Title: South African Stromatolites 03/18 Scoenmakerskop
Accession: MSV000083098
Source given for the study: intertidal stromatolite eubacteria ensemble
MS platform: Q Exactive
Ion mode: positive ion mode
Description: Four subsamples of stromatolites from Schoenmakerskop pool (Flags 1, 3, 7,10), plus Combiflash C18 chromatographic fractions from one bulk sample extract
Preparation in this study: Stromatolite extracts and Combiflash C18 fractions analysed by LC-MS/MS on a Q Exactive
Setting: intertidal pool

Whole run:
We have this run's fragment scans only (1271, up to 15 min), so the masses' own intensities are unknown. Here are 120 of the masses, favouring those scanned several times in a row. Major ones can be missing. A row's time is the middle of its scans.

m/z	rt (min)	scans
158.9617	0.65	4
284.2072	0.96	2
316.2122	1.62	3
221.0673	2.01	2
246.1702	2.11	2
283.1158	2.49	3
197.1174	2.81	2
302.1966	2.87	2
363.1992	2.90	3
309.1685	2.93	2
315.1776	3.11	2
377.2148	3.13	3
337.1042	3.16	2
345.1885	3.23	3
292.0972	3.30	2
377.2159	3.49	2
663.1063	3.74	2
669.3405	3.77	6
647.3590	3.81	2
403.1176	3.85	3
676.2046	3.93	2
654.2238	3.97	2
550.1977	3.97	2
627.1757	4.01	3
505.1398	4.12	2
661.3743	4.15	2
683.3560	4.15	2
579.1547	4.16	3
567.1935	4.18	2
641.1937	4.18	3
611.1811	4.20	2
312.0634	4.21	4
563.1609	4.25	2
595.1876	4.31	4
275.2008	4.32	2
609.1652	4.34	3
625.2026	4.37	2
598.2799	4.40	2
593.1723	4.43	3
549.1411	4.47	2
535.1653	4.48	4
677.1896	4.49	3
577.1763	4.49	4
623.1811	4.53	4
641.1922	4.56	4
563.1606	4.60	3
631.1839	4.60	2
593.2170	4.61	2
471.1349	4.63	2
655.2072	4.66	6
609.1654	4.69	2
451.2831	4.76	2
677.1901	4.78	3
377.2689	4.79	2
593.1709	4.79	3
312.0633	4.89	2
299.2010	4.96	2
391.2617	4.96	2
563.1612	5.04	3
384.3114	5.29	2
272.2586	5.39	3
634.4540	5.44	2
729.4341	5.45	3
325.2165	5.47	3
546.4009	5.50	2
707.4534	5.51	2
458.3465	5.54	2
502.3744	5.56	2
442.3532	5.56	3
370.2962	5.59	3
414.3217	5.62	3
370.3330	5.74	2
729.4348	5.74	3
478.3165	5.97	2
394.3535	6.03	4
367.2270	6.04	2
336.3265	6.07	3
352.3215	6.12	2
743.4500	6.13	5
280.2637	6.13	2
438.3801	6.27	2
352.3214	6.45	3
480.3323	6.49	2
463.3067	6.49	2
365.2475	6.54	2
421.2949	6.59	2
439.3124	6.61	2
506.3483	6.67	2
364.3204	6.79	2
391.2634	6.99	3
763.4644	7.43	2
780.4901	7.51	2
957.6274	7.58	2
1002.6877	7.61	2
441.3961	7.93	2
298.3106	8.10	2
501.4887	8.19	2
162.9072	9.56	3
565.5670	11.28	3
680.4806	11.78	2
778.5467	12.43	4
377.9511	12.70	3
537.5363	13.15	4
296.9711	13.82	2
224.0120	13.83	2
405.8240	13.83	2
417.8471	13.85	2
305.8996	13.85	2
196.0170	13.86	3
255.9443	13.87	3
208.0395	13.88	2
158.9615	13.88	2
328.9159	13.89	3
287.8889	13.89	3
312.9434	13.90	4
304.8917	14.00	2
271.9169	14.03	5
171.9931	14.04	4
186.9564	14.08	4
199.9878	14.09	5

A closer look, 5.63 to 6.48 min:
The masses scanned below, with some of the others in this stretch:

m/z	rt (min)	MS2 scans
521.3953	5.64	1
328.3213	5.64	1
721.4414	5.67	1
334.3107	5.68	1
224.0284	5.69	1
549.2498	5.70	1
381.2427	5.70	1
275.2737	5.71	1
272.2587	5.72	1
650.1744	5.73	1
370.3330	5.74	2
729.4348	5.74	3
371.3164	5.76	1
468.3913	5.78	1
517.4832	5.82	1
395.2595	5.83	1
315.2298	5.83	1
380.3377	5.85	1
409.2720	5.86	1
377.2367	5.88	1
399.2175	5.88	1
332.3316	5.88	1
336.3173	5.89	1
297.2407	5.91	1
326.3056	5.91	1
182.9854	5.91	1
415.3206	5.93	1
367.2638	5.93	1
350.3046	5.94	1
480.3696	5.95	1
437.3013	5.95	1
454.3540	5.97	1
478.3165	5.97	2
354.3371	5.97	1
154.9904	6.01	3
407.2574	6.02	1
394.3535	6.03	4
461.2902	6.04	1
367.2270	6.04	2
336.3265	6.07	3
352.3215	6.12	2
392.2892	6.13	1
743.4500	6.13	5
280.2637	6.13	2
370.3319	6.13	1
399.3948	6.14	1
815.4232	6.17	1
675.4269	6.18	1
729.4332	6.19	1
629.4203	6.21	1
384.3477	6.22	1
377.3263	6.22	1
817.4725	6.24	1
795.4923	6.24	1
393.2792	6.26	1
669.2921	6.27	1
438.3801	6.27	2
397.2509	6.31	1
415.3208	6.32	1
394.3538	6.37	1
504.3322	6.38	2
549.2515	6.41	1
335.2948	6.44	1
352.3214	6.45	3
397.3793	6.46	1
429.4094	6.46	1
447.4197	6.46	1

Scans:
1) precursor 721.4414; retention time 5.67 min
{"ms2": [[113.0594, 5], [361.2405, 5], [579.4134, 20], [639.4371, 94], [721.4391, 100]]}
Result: Ion formula probably C40H62N2NaO8+.
Ranked candidates for C40H62N2O8 [M+Na]+: CC(=O)NC(C)C(CC=CCC(C=CC=CCC=CCC=CCC=CCCCCCCC(OC(C)=O)C(C)NC(C)=O)OC(C)=O)OC(C)=O, p=0.26 | C=C(C)C1CCC2(C(=O)NCC(=O)OCC)CCC3(C)C(CCC4C5(C)CCC(OC(C)=O)C(C)(C(=O)NCC(=O)OCC)C5CCC43C)C12, p=0.03 | not listed, p=0.71
Assigned peaks: 721.4391 = precursor | 579.4134 = C34H56N2NaO4+ | 113.0594 = C6H9O2+

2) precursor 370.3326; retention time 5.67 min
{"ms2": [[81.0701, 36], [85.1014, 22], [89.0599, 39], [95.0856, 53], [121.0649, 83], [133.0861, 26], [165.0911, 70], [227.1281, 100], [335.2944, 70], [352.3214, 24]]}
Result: Ion formula probably C22H44NO3+.
Assigned peaks: 352.3214 = C22H42NO2+ loss of H2O | 335.2944 = C22H39O2+ loss of H2O + NH3 | 165.0911 = C10H13O2+ | 121.0649 = C8H9O+ | 95.0856 = C7H11+ | 85.1014 = C6H13+ | 81.0701 = C6H9+

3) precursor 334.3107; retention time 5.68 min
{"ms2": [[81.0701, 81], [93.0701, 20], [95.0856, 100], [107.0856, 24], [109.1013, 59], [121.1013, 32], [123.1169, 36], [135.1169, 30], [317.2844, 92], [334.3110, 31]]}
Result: Ion formula C22H40NO+; adduct and structure open.
Assigned peaks: 334.3110 = precursor | 317.2844 = C22H37O+ loss of NH3 | 135.1169 = C10H15+ | 123.1169 = C9H15+ | 121.1013 = C9H13+ | 109.1013 = C8H13+ | 107.0856 = C8H11+ | 95.0856 = C7H11+ | 93.0701 = C7H9+ | 81.0701 = C6H9+

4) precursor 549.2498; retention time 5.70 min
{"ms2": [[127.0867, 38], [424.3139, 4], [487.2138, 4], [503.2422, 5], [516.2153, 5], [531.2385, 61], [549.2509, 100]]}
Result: Ion formula probably C33H33N4O4+.
Ranked candidates for C33H32N4O4 [M+H]+: C=Cc1c(C)c2cc3nc4c5c6nc(cc7[nH]c(cc1[nH]2)c(C)c7CC)C(C)=C6C(=O)OC5(O)C(=O)CCC4C3C, p=0.34 | not listed, p=0.66
Assigned peaks: 549.2509 = precursor | 531.2385 = C33H31N4O3+ loss of H2O | 487.2138 = C31H27N4O2+ loss of C2H6O2 | 127.0867 = C6H11N2O+

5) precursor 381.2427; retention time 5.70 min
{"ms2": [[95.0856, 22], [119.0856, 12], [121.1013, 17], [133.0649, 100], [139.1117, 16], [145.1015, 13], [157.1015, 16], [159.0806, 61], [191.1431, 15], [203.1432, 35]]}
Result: Ion formula C25H33O3+; adduct and structure open. Likely class: Prenol lipids.
Assigned peaks: 203.1432 = C14H19O+ | 191.1431 = C13H19O+ | 159.0806 = C11H11O+ | 157.1015 = C12H13+ | 145.1015 = C11H13+ | 139.1117 = C9H15O+ | 133.0649 = C9H9O+ | 121.1013 = C9H13+ | 119.0856 = C9H11+ | 95.0856 = C7H11+

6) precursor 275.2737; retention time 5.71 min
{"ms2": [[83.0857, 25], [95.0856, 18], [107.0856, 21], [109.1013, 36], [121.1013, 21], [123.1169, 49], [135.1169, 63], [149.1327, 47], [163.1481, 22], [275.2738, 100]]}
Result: Ion formula C20H35+; adduct and structure open. Likely class: Unsaturated hydrocarbons.
Assigned peaks: 275.2738 = precursor | 163.1481 = C12H19+ | 149.1327 = C11H17+ | 135.1169 = C10H15+ | 123.1169 = C9H15+ | 121.1013 = C9H13+ | 109.1013 = C8H13+ | 107.0856 = C8H11+ | 95.0856 = C7H11+ | 83.0857 = C6H11+

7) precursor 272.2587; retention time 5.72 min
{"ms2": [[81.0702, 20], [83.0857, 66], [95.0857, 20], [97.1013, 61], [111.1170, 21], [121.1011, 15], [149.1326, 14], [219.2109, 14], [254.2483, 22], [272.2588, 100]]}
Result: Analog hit: 16-hydroxypalmitic acid | O=C(O)CCCCCCCCCCCCCCCO | [M+H]+ | delta -0.9840 | +HN -O. So [M+H]+ of C16H33NO2. The link is tentative.
Assigned peaks: 272.2588 = precursor | 254.2483 = C16H32NO+ loss of H2O | 219.2109 = C16H27+ loss of 2 H2O + NH3 | 149.1326 = C11H17+ | 121.1011 = C9H13+ | 111.1170 = C8H15+ | 97.1013 = C7H13+ | 95.0857 = C7H11+ | 83.0857 = C6H11+ | 81.0702 = C6H9+

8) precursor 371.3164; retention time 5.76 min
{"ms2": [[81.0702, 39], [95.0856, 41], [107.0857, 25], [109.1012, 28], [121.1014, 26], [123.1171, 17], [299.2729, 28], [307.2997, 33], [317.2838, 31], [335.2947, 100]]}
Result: C22H43O4+; most likely C22H42O4 as [M+H]+. No structure assigned.
Assigned peaks: 335.2947 = C22H39O2+ loss of 2 H2O | 317.2838 = C22H37O+ loss of 3 H2O | 307.2997 = C21H39O+ loss of CH2O2 + H2O | 299.2729 = C22H35+ | 123.1171 = C9H15+ | 121.1014 = C9H13+ | 109.1012 = C8H13+ | 107.0857 = C8H11+ | 95.0856 = C7H11+ | 81.0702 = C6H9+

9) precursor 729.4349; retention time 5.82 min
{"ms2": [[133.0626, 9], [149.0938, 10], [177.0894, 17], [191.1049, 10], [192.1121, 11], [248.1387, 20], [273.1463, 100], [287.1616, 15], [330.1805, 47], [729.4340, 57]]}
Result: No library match. Formula candidates: C43H62NaO8+ 0.17.

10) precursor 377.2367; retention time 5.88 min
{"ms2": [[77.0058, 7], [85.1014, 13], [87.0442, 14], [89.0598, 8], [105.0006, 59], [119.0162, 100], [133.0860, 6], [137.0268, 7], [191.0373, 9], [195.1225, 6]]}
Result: C19H37O5S+; most likely C19H36O5S as [M+H]+. No structure assigned. Likely class: Carboxylic acids and derivatives.
Assigned peaks: 195.1225 = C8H19O5+ | 191.0373 = C7H11O4S+ | 137.0268 = C4H9O3S+ | 119.0162 = C4H7O2S+ | 105.0006 = C3H5O2S+ | 87.0442 = C4H7O2+ | 85.1014 = C6H13+ | 77.0058 = C2H5OS+

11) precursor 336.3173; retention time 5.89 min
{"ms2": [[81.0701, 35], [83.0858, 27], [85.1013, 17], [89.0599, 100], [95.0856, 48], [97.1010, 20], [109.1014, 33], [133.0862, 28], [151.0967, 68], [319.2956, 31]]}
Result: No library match. No confident formula. Small ions: 133.0862 C6H13O3+, 109.1014 C8H13+, 97.1010 C7H13+, 95.0856 C7H11+, 89.0599 C4H9O2+, 85.1013 C6H13+, 83.0858 C6H11+, 81.0701 C6H9+. Possible markers: 133.0862 (polyethylene glycol unit), 89.0599 (polyethylene glycol unit).

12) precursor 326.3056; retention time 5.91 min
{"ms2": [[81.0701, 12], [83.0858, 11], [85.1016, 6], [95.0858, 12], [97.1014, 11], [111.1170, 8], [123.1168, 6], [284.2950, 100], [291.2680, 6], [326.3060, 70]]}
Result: Ion formula probably C20H40NO2+. This ion alone may not settle the call.
Assigned peaks: 326.3060 = precursor | 291.2680 = C20H35O+ loss of H2O + NH3 | 284.2950 = C18H38NO+ loss of C2H2O | 123.1168 = C9H15+ | 111.1170 = C8H15+ | 97.1014 = C7H13+ | 95.0858 = C7H11+ | 85.1016 = C6H13+ | 83.0858 = C6H11+ | 81.0701 = C6H9+

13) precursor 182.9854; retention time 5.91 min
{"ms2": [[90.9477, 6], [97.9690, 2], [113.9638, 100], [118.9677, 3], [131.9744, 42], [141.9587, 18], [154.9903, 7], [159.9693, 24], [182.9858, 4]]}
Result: Reads as inorganic or metal-containing ion.

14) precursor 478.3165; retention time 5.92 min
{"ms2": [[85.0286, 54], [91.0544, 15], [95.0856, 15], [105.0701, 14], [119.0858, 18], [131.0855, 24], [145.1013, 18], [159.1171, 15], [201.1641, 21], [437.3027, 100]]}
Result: C27H44NO6+; most likely C27H40O6 as [M+NH4]+. No structure assigned. Likely class: Glycerolipids.
Assigned peaks: 201.1641 = C15H21+ | 159.1171 = C12H15+ | 145.1013 = C11H13+ | 131.0855 = C10H11+ | 119.0858 = C9H11+ | 105.0701 = C8H9+ | 95.0856 = C7H11+ | 91.0544 = C7H7+ | 85.0286 = C4H5O2+

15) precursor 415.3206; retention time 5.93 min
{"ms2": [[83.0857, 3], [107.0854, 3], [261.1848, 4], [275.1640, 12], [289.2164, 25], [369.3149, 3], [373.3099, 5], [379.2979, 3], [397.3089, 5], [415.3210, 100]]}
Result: Ion formula C27H43O3+; adduct and structure open.
Assigned peaks: 415.3210 = precursor | 373.3099 = C25H41O2+ loss of C2H2O | 369.3149 = C26H41O+ loss of CH2O2 | 289.2164 = C19H29O2+ | 275.1640 = C17H23O3+ | 261.1848 = C17H25O2+ | 107.0854 = C8H11+ | 83.0857 = C6H11+

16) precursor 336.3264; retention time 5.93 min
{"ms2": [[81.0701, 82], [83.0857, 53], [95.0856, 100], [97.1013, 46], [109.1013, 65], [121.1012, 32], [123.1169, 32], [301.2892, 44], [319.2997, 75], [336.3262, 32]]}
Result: Ion formula C22H42NO+; adduct and structure open.
Assigned peaks: 336.3262 = precursor | 319.2997 = C22H39O+ loss of NH3 | 301.2892 = C22H37+ loss of H2O + NH3 | 123.1169 = C9H15+ | 121.1012 = C9H13+ | 109.1013 = C8H13+ | 97.1013 = C7H13+ | 95.0856 = C7H11+ | 83.0857 = C6H11+ | 81.0701 = C6H9+

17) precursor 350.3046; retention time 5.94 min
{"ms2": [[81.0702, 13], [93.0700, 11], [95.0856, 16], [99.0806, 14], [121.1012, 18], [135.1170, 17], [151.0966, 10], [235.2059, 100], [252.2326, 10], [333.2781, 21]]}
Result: Ion formula C22H40NO2+; adduct and structure open.
Assigned peaks: 333.2781 = C22H37O2+ loss of NH3 | 252.2326 = C16H30NO+ loss of C6H10O | 235.2059 = C16H27O+ | 135.1170 = C10H15+ | 121.1012 = C9H13+ | 99.0806 = C6H11O+ | 95.0856 = C7H11+ | 93.0700 = C7H9+ | 81.0702 = C6H9+

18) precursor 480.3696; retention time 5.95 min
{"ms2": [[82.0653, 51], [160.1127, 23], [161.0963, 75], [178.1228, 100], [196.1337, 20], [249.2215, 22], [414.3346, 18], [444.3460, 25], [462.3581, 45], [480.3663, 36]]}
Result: Ion formula probably C28H50NO5+.
Assigned peaks: 480.3663 = precursor | 462.3581 = C28H48NO4+ loss of H2O | 444.3460 = C28H46NO3+ loss of 2 H2O | 249.2215 = C17H29O+ | 196.1337 = C11H18NO2+ | 178.1228 = C11H16NO+ | 161.0963 = C11H13O+ | 160.1127 = C11H14N+ | 82.0653 = C5H8N+

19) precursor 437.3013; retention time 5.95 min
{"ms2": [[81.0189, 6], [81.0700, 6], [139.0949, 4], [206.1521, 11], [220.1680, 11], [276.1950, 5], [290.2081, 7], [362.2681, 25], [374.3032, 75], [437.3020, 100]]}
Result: Ion formula probably C27H42NaO3+. This ion alone may not settle the call. Some main peaks are unassigned, so the spectrum may be mixed.

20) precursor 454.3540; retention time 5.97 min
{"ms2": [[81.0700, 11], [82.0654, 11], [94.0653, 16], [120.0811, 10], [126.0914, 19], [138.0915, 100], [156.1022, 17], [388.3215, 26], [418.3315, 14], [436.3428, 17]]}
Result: Ion formula C26H48NO5+; adduct and structure open.
Assigned peaks: 436.3428 = C26H46NO4+ loss of H2O | 418.3315 = C26H44NO3+ loss of 2 H2O | 388.3215 = C25H42NO2+ | 156.1022 = C8H14NO2+ | 138.0915 = C8H12NO+ | 126.0914 = C7H12NO+ | 120.0811 = C8H10N+ | 94.0653 = C6H8N+ | 82.0654 = C5H8N+ | 81.0700 = C6H9+

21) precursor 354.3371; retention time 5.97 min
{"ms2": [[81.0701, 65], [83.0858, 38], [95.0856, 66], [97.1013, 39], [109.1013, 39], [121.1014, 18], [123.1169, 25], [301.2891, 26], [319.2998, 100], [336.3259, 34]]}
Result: C22H44NO2+; most likely C22H43NO2 as [M+H]+. No structure assigned.
Assigned peaks: 336.3259 = C22H42NO+ loss of H2O | 319.2998 = C22H39O+ loss of H2O + NH3 | 301.2891 = C22H37+ loss of 2 H2O + NH3 | 123.1169 = C9H15+ | 121.1014 = C9H13+ | 109.1013 = C8H13+ | 97.1013 = C7H13+ | 95.0856 = C7H11+ | 83.0858 = C6H11+ | 81.0701 = C6H9+

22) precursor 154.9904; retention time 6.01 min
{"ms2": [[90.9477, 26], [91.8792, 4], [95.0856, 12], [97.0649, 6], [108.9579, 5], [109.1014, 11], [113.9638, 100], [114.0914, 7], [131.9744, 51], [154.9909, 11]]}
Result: Probably not a sample metabolite as such: iron adduct ion, FeC4H7N2O+.

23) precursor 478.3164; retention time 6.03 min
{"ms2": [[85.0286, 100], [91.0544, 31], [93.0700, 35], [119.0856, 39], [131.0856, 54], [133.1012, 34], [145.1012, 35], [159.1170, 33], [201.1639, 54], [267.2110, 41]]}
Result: C27H44NO6+; most likely C27H40O6 as [M+NH4]+. No structure assigned. Likely class: Glycerolipids.
Assigned peaks: 267.2110 = C20H27+ | 201.1639 = C15H21+ | 159.1170 = C12H15+ | 145.1012 = C11H13+ | 133.1012 = C10H13+ | 131.0856 = C10H11+ | 119.0856 = C9H11+ | 93.0700 = C7H9+ | 91.0544 = C7H7+ | 85.0286 = C4H5O2+

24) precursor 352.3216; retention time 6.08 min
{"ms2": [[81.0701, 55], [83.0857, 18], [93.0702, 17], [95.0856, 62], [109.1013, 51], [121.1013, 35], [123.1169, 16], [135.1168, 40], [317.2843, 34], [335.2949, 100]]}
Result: Tentatively the lipid FA 22:3 (C22H38O2, [M+NH4]+).
Assigned peaks: 335.2949 = C22H39O2+ loss of NH3 | 317.2843 = C22H37O+ loss of H2O + NH3 | 135.1168 = C10H15+ | 123.1169 = C9H15+ | 121.1013 = C9H13+ | 109.1013 = C8H13+ | 95.0856 = C7H11+ | 93.0702 = C7H9+ | 83.0857 = C6H11+ | 81.0701 = C6H9+

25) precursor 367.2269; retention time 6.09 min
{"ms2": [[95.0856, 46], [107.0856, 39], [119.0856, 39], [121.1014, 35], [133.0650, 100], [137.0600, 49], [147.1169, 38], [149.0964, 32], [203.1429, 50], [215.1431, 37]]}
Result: Ion formula C24H31O3+; adduct and structure open.
Assigned peaks: 215.1431 = C15H19O+ | 203.1429 = C14H19O+ | 149.0964 = C10H13O+ | 147.1169 = C11H15+ | 137.0600 = C8H9O2+ | 133.0650 = C9H9O+ | 121.1014 = C9H13+ | 119.0856 = C9H11+ | 107.0856 = C8H11+ | 95.0856 = C7H11+

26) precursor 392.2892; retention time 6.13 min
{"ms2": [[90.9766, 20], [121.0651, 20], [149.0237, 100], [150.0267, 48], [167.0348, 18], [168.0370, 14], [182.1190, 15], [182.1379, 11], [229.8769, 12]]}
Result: Ion formula probably C24H39O4+. The selected precursor is its M+1 isotope peak.

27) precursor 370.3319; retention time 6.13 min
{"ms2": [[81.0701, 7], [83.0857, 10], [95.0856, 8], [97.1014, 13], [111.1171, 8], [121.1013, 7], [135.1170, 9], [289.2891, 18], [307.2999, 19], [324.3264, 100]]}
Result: C22H44NO3+; most likely C22H43NO3 as [M+H]+. No structure assigned.
Ranked candidates for C22H43NO3 [M+H]+: 22-amino-22-oxodocosanoic acid, NC(=O)CCCCCCCCCCCCCCCCCCCCC(=O)O, p=0.23 | not listed, p=0.77
Assigned peaks: 324.3264 = C21H42NO+ loss of CH2O2 | 307.2999 = C21H39O+ loss of CH5NO2 | 289.2891 = C21H37+ | 135.1170 = C10H15+ | 121.1013 = C9H13+ | 111.1171 = C8H15+ | 97.1014 = C7H13+ | 95.0856 = C7H11+ | 83.0857 = C6H11+ | 81.0701 = C6H9+

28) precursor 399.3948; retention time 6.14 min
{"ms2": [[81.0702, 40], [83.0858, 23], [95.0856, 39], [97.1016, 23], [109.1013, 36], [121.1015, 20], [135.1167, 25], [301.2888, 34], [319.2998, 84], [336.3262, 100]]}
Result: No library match. Formula candidates: C24H51N2O2+ 0.50. The first would be C24H50N2O2 as [M+H]+. If C24H51N2O2+: assigned product ions: 336.3262 C22H42NO+, 135.1167 C10H15+, 121.1015 C9H13+, 109.1013 C8H13+, 97.1016 C7H13+, 95.0856 C7H11+, 83.0858 C6H11+, 81.0702 C6H9+.

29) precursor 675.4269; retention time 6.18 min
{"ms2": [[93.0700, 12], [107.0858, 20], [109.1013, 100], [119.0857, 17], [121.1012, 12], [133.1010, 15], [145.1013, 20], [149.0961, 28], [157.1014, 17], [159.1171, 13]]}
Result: Tentatively CC(=O)OC1CC(C)(C)C(=C=CC(=CC=CC(C)=CC=CC=C(C)C=CC=C(C)C(=O)CC23OC2(C)CC(O)CC3(C)C)CO)C(C)(O)C1 or a related isomer (C42H58O7, [M+H]+). Likely class: Prenol lipids.
Ranked candidates for C42H58O7 [M+H]+: CC(=O)OC1CC(C)(C)C(=C=CC(=CC=CC(C)=CC=CC=C(C)C=CC=C(C)C(=O)CC23OC2(C)CC(O)CC3(C)C)CO)C(C)(O)C1, p=0.26 | CC(=O)OC1CC(C)(C)C(=C2OC2C(C)=CC=CC(C)=CC=CC=C(C)C=CC=C(C)C(=O)CC23OC2(C)CC(O)CC3(C)C)C(C)(O)C1, p=0.04 | not listed, p=0.70
Assigned peaks: 159.1171 = C12H15+ | 157.1014 = C12H13+ | 149.0961 = C10H13O+ | 145.1013 = C11H13+ | 133.1010 = C10H13+ | 121.1012 = C9H13+ | 119.0857 = C9H11+ | 109.1013 = C8H13+ | 107.0858 = C8H11+ | 93.0700 = C7H9+

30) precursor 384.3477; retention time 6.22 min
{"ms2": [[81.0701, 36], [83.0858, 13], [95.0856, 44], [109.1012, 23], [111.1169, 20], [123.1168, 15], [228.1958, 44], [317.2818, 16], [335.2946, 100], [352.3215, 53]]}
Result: C23H46NO3+; most likely C23H45NO3 as [M+H]+. No structure assigned.
Assigned peaks: 352.3215 = C22H42NO2+ loss of CH4O | 335.2946 = C22H39O2+ | 228.1958 = C13H26NO2+ | 123.1168 = C9H15+ | 111.1169 = C8H15+ | 109.1012 = C8H13+ | 95.0856 = C7H11+ | 83.0858 = C6H11+ | 81.0701 = C6H9+

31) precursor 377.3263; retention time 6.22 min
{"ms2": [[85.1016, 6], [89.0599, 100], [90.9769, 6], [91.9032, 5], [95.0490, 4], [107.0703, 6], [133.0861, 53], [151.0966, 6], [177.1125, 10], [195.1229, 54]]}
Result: Ion formula C21H45O5+; adduct and structure open. Likely class: Organooxygen compounds.
Assigned peaks: 195.1229 = C8H19O5+ | 151.0966 = C6H15O4+ | 107.0703 = C4H11O3+ | 95.0490 = C6H7O+ | 85.1016 = C6H13+

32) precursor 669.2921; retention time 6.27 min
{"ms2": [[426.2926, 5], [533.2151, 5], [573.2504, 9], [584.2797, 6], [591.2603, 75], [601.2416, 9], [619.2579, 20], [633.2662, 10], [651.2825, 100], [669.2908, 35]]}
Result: C37H41N4O8+; most likely C37H40N4O8 as [M+H]+. No structure assigned. Likely class: Tetrapyrroles and derivatives.
Ranked candidates for C37H40N4O8 [M+H]+: C=Cc1c(C)c2cc3nc(c4c5nc(cc6[nH]c(cc1[nH]2)c(C)c6CC)C(C)=C5C(=O)OC4(O)C(=O)OC)C(CCC(=O)OCCO)C3C, p=0.35 | not listed, p=0.65
Assigned peaks: 669.2908 = precursor | 651.2825 = C37H39N4O7+ loss of H2O | 619.2579 = C36H35N4O6+ | 591.2603 = C35H35N4O5+ loss of C2H6O3

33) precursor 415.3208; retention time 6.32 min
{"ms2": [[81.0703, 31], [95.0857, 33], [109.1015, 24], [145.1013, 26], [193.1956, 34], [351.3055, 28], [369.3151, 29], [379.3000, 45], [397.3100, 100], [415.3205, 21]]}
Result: Ion formula C27H43O3+; adduct and structure open.
Assigned peaks: 415.3205 = precursor | 397.3100 = C27H41O2+ loss of H2O | 379.3000 = C27H39O+ loss of 2 H2O | 369.3151 = C26H41O+ loss of CH2O2 | 351.3055 = C26H39+ loss of CH2O2 + H2O | 193.1956 = C14H25+ | 145.1013 = C11H13+ | 109.1015 = C8H13+ | 95.0857 = C7H11+ | 81.0703 = C6H9+

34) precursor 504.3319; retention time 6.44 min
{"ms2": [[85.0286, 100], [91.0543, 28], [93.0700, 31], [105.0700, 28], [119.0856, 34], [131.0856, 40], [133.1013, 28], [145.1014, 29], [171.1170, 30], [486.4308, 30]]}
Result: Ion formula C29H46NO6+; adduct and structure open.
Assigned peaks: 171.1170 = C13H15+ | 145.1014 = C11H13+ | 133.1013 = C10H13+ | 131.0856 = C10H11+ | 119.0856 = C9H11+ | 105.0700 = C8H9+ | 93.0700 = C7H9+ | 91.0543 = C7H7+ | 85.0286 = C4H5O2+

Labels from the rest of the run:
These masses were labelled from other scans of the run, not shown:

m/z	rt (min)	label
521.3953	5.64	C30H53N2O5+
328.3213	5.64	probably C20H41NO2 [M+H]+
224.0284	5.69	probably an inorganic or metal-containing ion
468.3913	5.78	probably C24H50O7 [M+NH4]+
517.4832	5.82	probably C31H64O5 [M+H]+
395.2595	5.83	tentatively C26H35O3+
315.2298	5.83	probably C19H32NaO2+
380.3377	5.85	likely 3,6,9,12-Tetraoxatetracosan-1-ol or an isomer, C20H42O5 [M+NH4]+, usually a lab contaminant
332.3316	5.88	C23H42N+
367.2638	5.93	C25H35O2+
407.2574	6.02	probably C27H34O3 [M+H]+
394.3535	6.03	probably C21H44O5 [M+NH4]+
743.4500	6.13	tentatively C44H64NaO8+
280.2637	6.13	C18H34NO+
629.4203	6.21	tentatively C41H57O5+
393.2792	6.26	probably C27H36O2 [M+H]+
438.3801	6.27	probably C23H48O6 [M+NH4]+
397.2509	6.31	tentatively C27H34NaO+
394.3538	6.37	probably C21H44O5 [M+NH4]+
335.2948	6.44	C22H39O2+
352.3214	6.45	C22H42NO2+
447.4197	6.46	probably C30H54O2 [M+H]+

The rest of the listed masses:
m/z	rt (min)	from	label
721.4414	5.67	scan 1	tentatively C40H62N2NaO8+
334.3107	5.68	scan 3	C22H40NO+
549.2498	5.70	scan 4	tentatively C33H33N4O4+
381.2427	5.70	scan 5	C25H33O3+
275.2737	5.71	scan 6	C20H35+
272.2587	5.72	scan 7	probably C16H33NO2 [M+H]+
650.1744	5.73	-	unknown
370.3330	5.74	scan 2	tentatively C22H44NO3+
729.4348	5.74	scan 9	unknown
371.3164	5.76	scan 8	probably C22H42O4 [M+H]+
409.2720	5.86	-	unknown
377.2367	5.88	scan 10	probably C19H36O5S [M+H]+
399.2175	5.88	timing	probably [M+Na]+ of the molecule that gives 377.2367 (C19H36O5S)
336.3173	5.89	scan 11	unknown
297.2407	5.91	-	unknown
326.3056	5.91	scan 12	tentatively C20H40NO2+
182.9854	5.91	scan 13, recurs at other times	probably an inorganic or metal-containing ion (perhaps background, or a peak's tail)
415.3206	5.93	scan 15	C27H43O3+
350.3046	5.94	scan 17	C22H40NO2+
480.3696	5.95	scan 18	tentatively C28H50NO5+
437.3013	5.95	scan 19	tentatively C27H42NaO3+ (the spectrum may be mixed)
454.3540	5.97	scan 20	C26H48NO5+
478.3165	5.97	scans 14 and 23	probably C27H40O6 [M+NH4]+
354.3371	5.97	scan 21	probably C22H43NO2 [M+H]+
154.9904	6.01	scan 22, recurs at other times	probably an iron adduct ion (perhaps background, or a peak's tail)
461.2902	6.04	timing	probably [M+H]+ of the molecule that gives 478.3165 (C27H40O6)
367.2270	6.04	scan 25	C24H31O3+
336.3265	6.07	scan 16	C22H42NO+
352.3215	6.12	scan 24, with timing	tentatively FA 22:3, C22H38O2 [M+NH4]+, though it may just be [M+H-H2O]+ of the molecule that gives 370.3319 (C22H43NO3)
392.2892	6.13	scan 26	perhaps an isotope peak of C24H39O4+
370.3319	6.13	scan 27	probably C22H43NO3 [M+H]+
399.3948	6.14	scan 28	unknown
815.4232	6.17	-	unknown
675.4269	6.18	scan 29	tentatively CC(=O)OC1CC(C)(C)C(=C=CC(=CC=CC(C)=CC=CC=C(C)C=CC=C(C)C(=O)CC23OC2(C)CC(O)CC3(C)C)CO)C(C)(O)C1 or an isomer, C42H58O7 [M+H]+
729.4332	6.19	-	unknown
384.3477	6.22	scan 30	probably C23H45NO3 [M+H]+
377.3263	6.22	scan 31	C21H45O5+
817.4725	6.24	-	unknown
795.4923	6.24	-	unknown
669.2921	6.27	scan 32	probably C37H40N4O8 [M+H]+
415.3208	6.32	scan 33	C27H43O3+
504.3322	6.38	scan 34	C29H46NO6+
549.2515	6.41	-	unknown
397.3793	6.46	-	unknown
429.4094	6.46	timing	probably [M+H-H2O]+ of the molecule that gives 447.4197 (C30H54O2)

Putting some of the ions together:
- At 5.88 min, 2 masses probably come from one molecule, C19H36O5S: 377.2367 [M+H]+ and 399.2175 [M+Na]+.
- At 5.97 min, 2 masses probably come from one molecule, C27H40O6: 478.3165 [M+NH4]+ and 461.2902 [M+H]+.
- At 6.46 min, 2 masses probably come from one molecule, C30H54O2: 447.4197 [M+H]+ and 429.4094 [M+H-H2O]+.